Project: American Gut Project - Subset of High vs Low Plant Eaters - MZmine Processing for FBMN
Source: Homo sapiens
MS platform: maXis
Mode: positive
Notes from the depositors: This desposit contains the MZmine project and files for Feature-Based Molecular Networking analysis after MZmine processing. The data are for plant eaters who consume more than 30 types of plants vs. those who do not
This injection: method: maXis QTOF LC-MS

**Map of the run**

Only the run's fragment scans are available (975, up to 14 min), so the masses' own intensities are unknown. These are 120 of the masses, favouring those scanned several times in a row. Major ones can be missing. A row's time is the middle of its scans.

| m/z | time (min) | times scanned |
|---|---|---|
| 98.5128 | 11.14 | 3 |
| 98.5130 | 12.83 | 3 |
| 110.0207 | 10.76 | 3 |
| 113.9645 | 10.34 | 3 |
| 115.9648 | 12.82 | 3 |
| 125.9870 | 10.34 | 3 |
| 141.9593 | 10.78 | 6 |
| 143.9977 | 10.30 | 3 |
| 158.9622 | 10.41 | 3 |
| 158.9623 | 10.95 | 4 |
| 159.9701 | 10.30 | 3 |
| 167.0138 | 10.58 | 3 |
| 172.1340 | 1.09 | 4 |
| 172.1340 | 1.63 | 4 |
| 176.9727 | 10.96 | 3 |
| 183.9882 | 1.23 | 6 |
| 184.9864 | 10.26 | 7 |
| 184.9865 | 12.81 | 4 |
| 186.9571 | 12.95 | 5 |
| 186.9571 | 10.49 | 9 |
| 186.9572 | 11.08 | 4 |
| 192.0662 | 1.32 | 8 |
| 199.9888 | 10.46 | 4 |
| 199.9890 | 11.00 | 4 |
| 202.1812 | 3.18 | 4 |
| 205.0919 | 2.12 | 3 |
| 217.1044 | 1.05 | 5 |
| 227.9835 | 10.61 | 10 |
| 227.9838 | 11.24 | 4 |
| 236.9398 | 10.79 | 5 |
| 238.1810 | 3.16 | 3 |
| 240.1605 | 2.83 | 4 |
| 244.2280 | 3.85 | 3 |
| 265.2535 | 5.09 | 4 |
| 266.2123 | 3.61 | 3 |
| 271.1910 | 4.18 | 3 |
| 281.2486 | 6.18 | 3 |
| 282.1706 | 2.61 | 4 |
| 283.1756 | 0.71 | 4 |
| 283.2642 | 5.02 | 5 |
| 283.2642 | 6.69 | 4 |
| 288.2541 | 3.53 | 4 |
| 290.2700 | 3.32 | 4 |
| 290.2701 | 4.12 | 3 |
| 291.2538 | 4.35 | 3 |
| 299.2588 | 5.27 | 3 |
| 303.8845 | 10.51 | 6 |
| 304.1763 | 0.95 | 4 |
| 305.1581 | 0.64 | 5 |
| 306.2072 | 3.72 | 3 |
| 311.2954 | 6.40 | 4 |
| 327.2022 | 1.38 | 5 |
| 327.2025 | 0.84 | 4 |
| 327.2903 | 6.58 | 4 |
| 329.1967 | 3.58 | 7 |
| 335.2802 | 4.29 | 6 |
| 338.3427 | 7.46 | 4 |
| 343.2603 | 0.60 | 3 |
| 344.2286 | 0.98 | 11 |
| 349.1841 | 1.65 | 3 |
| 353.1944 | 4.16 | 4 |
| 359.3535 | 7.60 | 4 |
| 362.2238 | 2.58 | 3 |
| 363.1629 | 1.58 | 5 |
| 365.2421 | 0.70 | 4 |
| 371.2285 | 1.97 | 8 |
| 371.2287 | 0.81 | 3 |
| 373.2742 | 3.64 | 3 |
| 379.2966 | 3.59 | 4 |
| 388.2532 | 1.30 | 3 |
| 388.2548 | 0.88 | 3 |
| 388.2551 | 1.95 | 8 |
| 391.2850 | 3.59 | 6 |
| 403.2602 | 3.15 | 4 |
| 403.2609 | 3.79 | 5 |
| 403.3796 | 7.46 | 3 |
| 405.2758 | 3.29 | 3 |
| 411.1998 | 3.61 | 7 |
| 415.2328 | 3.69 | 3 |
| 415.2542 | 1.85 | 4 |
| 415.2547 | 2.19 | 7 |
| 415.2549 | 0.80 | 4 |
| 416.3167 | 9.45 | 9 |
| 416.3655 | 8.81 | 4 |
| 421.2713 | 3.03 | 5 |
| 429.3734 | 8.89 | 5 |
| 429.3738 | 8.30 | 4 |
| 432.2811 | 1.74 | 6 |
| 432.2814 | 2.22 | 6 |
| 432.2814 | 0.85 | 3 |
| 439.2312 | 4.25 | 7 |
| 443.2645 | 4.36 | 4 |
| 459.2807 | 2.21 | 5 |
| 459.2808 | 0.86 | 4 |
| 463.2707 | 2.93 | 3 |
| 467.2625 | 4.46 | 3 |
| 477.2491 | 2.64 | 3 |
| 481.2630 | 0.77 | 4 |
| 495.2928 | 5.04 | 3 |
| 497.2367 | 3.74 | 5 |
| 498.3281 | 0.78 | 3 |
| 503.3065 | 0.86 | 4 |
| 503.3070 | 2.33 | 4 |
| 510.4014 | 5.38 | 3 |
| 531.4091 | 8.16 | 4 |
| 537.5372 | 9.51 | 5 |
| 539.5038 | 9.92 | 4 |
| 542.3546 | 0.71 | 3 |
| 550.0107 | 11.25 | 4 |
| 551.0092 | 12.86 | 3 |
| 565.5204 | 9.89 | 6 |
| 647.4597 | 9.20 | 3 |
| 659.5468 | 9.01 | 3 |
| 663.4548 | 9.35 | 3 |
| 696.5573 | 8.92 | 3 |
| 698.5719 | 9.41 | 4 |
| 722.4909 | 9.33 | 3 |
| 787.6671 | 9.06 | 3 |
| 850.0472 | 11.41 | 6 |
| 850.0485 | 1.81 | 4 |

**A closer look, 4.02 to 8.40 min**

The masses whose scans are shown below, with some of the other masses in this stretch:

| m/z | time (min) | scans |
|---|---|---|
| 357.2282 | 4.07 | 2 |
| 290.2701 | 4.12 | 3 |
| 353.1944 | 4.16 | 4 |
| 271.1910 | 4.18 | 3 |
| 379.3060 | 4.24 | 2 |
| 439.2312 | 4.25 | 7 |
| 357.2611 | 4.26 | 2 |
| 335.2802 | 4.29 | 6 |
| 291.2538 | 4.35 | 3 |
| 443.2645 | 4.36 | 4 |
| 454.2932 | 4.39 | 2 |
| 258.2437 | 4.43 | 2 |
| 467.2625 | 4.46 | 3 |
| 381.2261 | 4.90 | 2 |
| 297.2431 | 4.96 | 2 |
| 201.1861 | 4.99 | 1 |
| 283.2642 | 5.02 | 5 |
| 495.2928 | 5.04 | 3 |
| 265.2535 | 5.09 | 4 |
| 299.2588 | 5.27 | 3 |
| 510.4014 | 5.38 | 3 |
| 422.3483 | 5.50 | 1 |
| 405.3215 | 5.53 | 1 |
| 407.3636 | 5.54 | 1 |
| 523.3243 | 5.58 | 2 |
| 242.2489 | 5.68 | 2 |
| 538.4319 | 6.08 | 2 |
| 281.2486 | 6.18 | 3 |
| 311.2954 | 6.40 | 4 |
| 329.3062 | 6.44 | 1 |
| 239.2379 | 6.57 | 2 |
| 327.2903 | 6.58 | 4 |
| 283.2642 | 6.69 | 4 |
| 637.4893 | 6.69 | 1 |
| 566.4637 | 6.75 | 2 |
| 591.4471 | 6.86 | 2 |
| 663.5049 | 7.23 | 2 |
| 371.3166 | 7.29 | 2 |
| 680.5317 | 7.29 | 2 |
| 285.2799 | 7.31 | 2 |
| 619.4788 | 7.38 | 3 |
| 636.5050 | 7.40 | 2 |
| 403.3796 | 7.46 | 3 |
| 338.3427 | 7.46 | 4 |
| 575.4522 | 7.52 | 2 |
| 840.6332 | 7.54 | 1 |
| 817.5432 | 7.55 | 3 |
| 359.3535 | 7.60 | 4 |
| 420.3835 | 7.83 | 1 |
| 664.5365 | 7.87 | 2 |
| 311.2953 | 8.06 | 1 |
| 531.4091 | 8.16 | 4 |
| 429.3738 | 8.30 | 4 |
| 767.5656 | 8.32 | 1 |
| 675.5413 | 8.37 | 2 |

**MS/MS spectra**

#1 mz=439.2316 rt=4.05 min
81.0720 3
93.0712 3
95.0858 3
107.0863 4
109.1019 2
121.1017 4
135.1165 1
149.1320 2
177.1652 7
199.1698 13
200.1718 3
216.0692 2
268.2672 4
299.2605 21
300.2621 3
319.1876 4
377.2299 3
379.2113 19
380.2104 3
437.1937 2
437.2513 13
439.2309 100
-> Best ion formula, uncertain: C21H36NaO8+. A better scan would help confirm this.

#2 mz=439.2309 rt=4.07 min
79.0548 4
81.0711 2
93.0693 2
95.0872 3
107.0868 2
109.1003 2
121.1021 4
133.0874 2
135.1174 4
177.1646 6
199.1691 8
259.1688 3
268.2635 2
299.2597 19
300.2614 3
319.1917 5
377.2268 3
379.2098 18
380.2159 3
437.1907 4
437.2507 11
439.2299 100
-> Best ion formula, uncertain: C21H36NaO8+. A better scan would help confirm this.

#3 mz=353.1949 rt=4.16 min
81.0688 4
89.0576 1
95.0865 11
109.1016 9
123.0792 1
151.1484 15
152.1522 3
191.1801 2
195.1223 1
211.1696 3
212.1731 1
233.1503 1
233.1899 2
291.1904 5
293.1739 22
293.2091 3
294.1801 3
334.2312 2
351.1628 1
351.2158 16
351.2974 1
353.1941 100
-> Ion C17H30NaO6+, likely [M+Na]+ of C17H30O6; structure open.
Annotated peaks: 81.0688 C6H9+; 109.1016 C8H13+; 123.0792 C8H11O+; 151.1484 C11H19+; 191.1801 C14H23+; 195.1223 C8H19O5+; 211.1696 C13H23O2+; 233.1503 C13H22NaO2+; 233.1899 C16H25O+; 293.1739 C17H25O4+; 353.1941 C17H30NaO6+ (precursor)
Ranked candidates for C17H30O6 [M+Na]+: 11% (3,7-diacetyloxy-2,8-dimethylnonan-5-yl) acetate, CC(=O)OC(CC(OC(C)=O)C(C)C)CC(OC(C)=O)C(C)C; 11% 2,2-bis(acetyloxymethyl)nonyl acetate, CCCCCCCC(COC(C)=O)(COC(C)=O)COC(C)=O; 78% something else

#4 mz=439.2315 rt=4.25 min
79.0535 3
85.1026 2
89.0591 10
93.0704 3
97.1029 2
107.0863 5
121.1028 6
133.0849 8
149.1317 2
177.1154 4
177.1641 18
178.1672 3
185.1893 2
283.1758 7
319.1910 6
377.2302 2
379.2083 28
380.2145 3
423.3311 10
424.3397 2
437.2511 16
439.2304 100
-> Ion C21H36NaO8+, likely [M+Na]+ of C21H36O8; structure open.
Annotated peaks: 79.0535 C6H7+; 89.0591 C4H9O2+; 93.0704 C7H9+; 133.0849 C6H13O3+; 149.1317 C11H17+; 177.1641 C13H21+; 185.1893 C12H25O+; 283.1758 C12H27O7+; 319.1910 C19H27O4+; 377.2302 C20H34NaO5+ loss of CH2O3; 379.2083 C19H32NaO6+ loss of C2H4O2; 439.2304 C21H36NaO8+ (precursor)

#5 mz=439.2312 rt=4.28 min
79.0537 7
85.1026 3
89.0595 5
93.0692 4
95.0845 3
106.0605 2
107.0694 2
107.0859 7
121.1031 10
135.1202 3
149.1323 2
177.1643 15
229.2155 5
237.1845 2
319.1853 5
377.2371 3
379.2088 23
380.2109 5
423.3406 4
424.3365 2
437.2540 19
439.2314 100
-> Ion C21H36NaO8+, likely [M+Na]+ of C21H36O8; structure open. Class: Carboxylic acids and derivatives.
Annotated peaks: 79.0537 C6H7+; 89.0595 C4H9O2+; 93.0692 C7H9+; 95.0845 C7H11+; 107.0694 C4H11O3+; 107.0859 C8H11+; 149.1323 C11H17+; 177.1643 C13H21+; 229.2155 C14H29O2+; 237.1845 C15H25O2+; 319.1853 C17H28NaO4+; 379.2088 C19H32NaO6+ loss of C2H4O2; 439.2314 C21H36NaO8+ (precursor)

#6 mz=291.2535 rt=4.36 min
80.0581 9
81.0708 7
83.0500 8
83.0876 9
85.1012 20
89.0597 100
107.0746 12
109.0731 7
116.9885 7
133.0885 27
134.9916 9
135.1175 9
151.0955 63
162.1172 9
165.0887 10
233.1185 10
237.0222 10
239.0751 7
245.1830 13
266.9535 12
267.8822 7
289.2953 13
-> Ion C16H35O4+, likely [M+H]+ of C16H34O4; structure open.
Annotated peaks: 85.1012 C6H13+; 135.1175 C10H15+; 151.0955 C6H15O4+
Ranked candidates for C16H34O4 [M+H]+: 38% 2-[2-(2-decoxyethoxy)ethoxy]ethanol, CCCCCCCCCCOCCOCCOCCO; 4% 2-[2-[2-(3-methylnonoxy)ethoxy]ethoxy]ethanol, CCCCCCC(C)CCOCCOCCOCCO; 58% something else

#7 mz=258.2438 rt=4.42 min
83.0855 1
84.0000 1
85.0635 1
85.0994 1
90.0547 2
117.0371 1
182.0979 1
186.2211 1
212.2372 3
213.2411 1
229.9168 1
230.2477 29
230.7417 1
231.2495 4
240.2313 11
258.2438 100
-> Ion C15H32NO2+, likely [M+H]+ of C15H31NO2; structure open.
Annotated peaks: 83.0855 C6H11+; 90.0547 C3H8NO2+; 212.2372 C14H30N+ loss of CH2O2; 230.2477 C14H32NO+ loss of CO; 240.2313 C15H30NO+ loss of H2O; 258.2438 C15H32NO2+ (precursor)

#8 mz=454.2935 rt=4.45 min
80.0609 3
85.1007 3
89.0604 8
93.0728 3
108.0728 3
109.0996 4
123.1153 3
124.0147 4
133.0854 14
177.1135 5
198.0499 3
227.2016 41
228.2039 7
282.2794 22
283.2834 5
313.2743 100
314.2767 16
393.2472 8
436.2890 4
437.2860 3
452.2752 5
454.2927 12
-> [M+H]+ of LPE 16:0, C21H44NO7P (rule-based lipid annotation).
Annotated peaks: 89.0604 C4H9O2+; 133.0854 C6H13O3+; 282.2794 C18H36NO+; 313.2743 C19H37O3+; 454.2927 C21H45NO7P+ (precursor)

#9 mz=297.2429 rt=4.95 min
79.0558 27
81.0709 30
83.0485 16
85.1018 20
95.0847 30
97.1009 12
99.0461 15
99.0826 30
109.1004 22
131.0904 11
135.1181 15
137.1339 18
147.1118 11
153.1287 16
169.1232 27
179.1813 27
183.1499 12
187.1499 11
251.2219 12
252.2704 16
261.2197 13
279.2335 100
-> Composition C18H33O3+; not identified further.

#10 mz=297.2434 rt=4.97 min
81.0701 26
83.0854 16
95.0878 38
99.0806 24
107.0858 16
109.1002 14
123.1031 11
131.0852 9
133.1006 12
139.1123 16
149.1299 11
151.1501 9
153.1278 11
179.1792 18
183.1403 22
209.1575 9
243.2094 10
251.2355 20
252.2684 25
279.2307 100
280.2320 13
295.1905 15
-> Composition C18H33O3+; not identified further.
Annotated peaks: 81.0701 C6H9+; 83.0854 C6H11+; 99.0806 C6H11O+; 107.0858 C8H11+; 109.1002 C8H13+; 131.0852 C10H11+; 133.1006 C10H13+; 139.1123 C9H15O+; 153.1278 C10H17O+; 179.1792 C13H23+; 243.2094 C18H27+ loss of 3 H2O; 251.2355 C17H31O+ loss of CH2O2; 279.2307 C18H31O2+ loss of H2O

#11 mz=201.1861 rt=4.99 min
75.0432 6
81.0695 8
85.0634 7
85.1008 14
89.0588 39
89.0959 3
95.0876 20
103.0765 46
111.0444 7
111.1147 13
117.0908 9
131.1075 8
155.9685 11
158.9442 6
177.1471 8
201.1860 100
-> Fragments with one fitting formula: 89.0959 C5H13O+, 85.1008 C6H13+.

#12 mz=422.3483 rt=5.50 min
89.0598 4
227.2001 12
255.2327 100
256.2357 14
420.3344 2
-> Composition C22H48NO6+; not identified further. Much of the strong signal is not assigned to this ion.

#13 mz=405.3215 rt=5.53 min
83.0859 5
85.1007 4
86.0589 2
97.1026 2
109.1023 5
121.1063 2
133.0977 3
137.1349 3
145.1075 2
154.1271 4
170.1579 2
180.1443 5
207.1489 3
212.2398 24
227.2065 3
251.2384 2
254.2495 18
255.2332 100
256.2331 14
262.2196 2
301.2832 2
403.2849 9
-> Ion C22H45O6+, likely [M+H]+ of C22H44O6; structure open.

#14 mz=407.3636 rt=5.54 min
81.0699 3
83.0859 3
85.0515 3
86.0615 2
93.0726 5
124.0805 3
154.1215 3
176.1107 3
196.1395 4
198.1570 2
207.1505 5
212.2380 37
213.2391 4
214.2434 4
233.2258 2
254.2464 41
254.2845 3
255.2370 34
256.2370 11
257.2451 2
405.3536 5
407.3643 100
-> Fragments with one fitting formula: 83.0859 C6H11+, 81.0699 C6H9+.

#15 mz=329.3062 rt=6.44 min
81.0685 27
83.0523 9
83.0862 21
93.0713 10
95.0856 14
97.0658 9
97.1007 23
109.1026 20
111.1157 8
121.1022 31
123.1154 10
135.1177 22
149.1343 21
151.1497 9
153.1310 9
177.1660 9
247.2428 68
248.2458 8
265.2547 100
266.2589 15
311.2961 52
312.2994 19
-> Best ion formula, uncertain: C20H41O3+. This ion alone may not settle the call.

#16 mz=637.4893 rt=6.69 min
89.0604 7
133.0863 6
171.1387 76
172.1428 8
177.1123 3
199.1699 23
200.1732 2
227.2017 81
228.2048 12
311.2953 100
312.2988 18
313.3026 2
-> Fragments with one fitting formula: 133.0863 C6H13O3+, 89.0604 C4H9O2+.

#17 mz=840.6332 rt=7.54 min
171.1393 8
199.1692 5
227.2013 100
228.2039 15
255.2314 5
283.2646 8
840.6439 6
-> Ion C44H90NO13+, likely [M+NH4]+ of C44H86O13; structure open.
Annotated peaks: 199.1692 C12H23O2+; 227.2013 C14H27O2+; 255.2314 C16H31O2+; 840.6439 C44H90NO13+ (precursor)
Ranked candidates for C44H86O13 [M+NH4]+: 45% CCCCCCCCCCCC(=O)OCCOCCOCCOCCOCCOCCOCCOCCOCCOCCOC(=O)CCCCCCCCCCC; 8% CCCCCCCCCCCCCCCC(=O)OCCOCCOCCOCCOCCOCCOCCOCCOCCOCCOC(=O)CCCCCCC; 4% CCCCCCCCCCCCCC(=O)OCCOCCOCCOCCOCCOCCOCCOCCOCCOCCOC(=O)CCCCCCCCC (in silico); 3% CCCCCCCCCCCCCCCC(=O)OCCOCCOCCOCCOCCOCCOCCOCCOCCOCCOC(=O)C(CC)CCCC; 40% something else

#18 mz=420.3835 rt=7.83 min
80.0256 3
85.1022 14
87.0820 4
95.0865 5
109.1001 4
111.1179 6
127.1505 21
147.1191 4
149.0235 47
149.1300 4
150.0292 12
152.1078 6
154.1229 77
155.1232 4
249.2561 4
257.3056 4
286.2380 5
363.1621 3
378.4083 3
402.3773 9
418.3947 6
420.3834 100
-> Composition C27H50NO2+; not identified further.

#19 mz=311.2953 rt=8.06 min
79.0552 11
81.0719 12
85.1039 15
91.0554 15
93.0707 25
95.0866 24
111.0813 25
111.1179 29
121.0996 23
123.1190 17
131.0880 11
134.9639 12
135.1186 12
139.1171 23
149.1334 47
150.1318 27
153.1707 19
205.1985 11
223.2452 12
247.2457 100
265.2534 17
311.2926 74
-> Best ion formula, uncertain: C20H39O2+. Much of the strong signal is not assigned to this ion.

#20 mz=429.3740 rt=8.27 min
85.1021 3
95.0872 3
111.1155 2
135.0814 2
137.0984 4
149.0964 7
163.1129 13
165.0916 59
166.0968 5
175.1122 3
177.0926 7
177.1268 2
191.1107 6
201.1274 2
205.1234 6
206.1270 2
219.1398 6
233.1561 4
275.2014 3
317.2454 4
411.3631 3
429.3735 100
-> Composition C29H49O2+; not identified further. A better scan would help confirm this.
Annotated peaks: 149.0964 C10H13O+; 165.0916 C10H13O2+; 175.1122 C12H15O+; 201.1274 C14H17O+; 275.2014 C18H27O2+; 317.2454 C21H33O2+; 411.3631 C29H47O+ loss of H2O; 429.3735 C29H49O2+ (precursor)

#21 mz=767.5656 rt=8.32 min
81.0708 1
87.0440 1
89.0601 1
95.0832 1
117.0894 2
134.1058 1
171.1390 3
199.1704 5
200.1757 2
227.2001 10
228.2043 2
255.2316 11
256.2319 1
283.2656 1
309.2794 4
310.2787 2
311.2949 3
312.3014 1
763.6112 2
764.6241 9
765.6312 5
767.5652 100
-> Fragments with one fitting formula: 89.0601 C4H9O2+, 87.0440 C4H7O2+.

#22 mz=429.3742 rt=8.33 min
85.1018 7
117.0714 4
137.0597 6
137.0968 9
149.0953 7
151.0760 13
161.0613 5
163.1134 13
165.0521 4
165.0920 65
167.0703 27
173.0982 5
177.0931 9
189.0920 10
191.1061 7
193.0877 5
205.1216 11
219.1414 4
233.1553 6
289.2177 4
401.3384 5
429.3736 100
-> Best ion formula, uncertain: C29H49O2+.

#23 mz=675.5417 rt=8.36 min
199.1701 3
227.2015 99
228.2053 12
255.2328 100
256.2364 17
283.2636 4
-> Best ion formula, uncertain: C38H75O9+. This ion alone may not settle the call.

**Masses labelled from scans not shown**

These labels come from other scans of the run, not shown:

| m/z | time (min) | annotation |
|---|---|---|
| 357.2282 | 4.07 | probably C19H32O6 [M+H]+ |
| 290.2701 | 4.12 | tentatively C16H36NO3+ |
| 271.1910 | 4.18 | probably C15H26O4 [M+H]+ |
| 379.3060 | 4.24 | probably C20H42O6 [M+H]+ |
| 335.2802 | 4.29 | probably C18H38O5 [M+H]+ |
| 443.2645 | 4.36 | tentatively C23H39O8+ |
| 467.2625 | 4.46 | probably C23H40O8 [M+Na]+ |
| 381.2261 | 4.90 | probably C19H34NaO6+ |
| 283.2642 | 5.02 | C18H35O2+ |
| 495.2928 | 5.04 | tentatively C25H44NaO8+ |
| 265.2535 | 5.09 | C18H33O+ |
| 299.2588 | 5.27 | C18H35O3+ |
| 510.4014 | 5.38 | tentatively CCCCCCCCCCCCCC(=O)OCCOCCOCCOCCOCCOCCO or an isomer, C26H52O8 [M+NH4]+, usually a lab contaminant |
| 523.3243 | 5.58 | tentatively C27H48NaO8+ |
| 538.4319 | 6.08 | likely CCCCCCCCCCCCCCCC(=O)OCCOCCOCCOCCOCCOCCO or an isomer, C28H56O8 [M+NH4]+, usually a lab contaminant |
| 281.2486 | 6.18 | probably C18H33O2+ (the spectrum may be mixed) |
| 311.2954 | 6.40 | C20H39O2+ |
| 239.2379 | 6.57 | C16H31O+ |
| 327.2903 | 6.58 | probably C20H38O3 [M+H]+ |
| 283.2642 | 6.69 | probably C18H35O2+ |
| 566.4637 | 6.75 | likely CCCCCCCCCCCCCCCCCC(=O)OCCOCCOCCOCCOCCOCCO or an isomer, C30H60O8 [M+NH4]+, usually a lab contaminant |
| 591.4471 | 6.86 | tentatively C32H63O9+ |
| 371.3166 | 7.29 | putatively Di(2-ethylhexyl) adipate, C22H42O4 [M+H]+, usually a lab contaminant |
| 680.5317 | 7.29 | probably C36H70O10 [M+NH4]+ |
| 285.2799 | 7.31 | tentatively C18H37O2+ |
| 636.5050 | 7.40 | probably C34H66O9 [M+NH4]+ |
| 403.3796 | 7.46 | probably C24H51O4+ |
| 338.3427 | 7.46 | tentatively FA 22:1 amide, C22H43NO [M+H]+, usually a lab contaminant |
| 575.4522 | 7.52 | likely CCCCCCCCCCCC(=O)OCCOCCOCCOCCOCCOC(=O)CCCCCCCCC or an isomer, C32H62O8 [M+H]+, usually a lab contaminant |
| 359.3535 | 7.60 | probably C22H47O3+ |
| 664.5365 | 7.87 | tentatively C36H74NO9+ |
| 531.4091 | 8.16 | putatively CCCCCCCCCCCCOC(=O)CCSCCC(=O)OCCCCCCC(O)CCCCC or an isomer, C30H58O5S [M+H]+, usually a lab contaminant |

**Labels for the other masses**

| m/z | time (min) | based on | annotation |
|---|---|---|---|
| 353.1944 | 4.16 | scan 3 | probably C17H30O6 [M+Na]+ |
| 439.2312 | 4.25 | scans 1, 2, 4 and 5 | probably C21H36O8 [M+Na]+ |
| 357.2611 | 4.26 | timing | probably [M+Na]+ of the molecule that gives 335.2802 (C18H38O5) |
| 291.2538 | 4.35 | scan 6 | probably C16H34O4 [M+H]+ |
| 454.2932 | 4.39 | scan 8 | LPE 16:0, C21H44NO7P [M+H]+ |
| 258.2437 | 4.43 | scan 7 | probably C15H31NO2 [M+H]+ |
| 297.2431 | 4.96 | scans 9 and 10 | probably C18H33O3+ |
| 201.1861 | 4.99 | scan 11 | no label |
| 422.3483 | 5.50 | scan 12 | probably C22H48NO6+ (the spectrum may be mixed) |
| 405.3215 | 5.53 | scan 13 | probably C22H44O6 [M+H]+ |
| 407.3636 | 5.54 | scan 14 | no label |
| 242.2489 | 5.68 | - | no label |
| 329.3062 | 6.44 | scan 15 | tentatively C20H41O3+ |
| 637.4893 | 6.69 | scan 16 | no label |
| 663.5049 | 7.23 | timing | probably [M+H]+ of the molecule that gives 680.5317 (C36H70O10) |
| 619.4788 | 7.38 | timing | probably [M+H]+ of the molecule that gives 636.5050 (C34H66O9) |
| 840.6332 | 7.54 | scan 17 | probably C44H86O13 [M+NH4]+ |
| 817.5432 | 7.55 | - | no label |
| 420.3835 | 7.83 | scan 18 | probably C27H50NO2+ |
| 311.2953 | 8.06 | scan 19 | tentatively C20H39O2+ (the spectrum may be mixed) |
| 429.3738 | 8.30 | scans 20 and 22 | probably C29H49O2+ |
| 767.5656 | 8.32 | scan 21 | no label |
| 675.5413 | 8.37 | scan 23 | tentatively C38H75O9+ |

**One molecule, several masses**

- At 4.29 min, 2 masses probably come from one molecule, C18H38O5: 335.2802 [M+H]+ and 357.2611 [M+Na]+.
- At 7.29 min, 2 masses probably come from one molecule, C36H70O10: 680.5317 [M+NH4]+ and 663.5049 [M+H]+.
- At 7.40 min, 2 masses probably come from one molecule, C34H66O9: 636.5050 [M+NH4]+ and 619.4788 [M+H]+.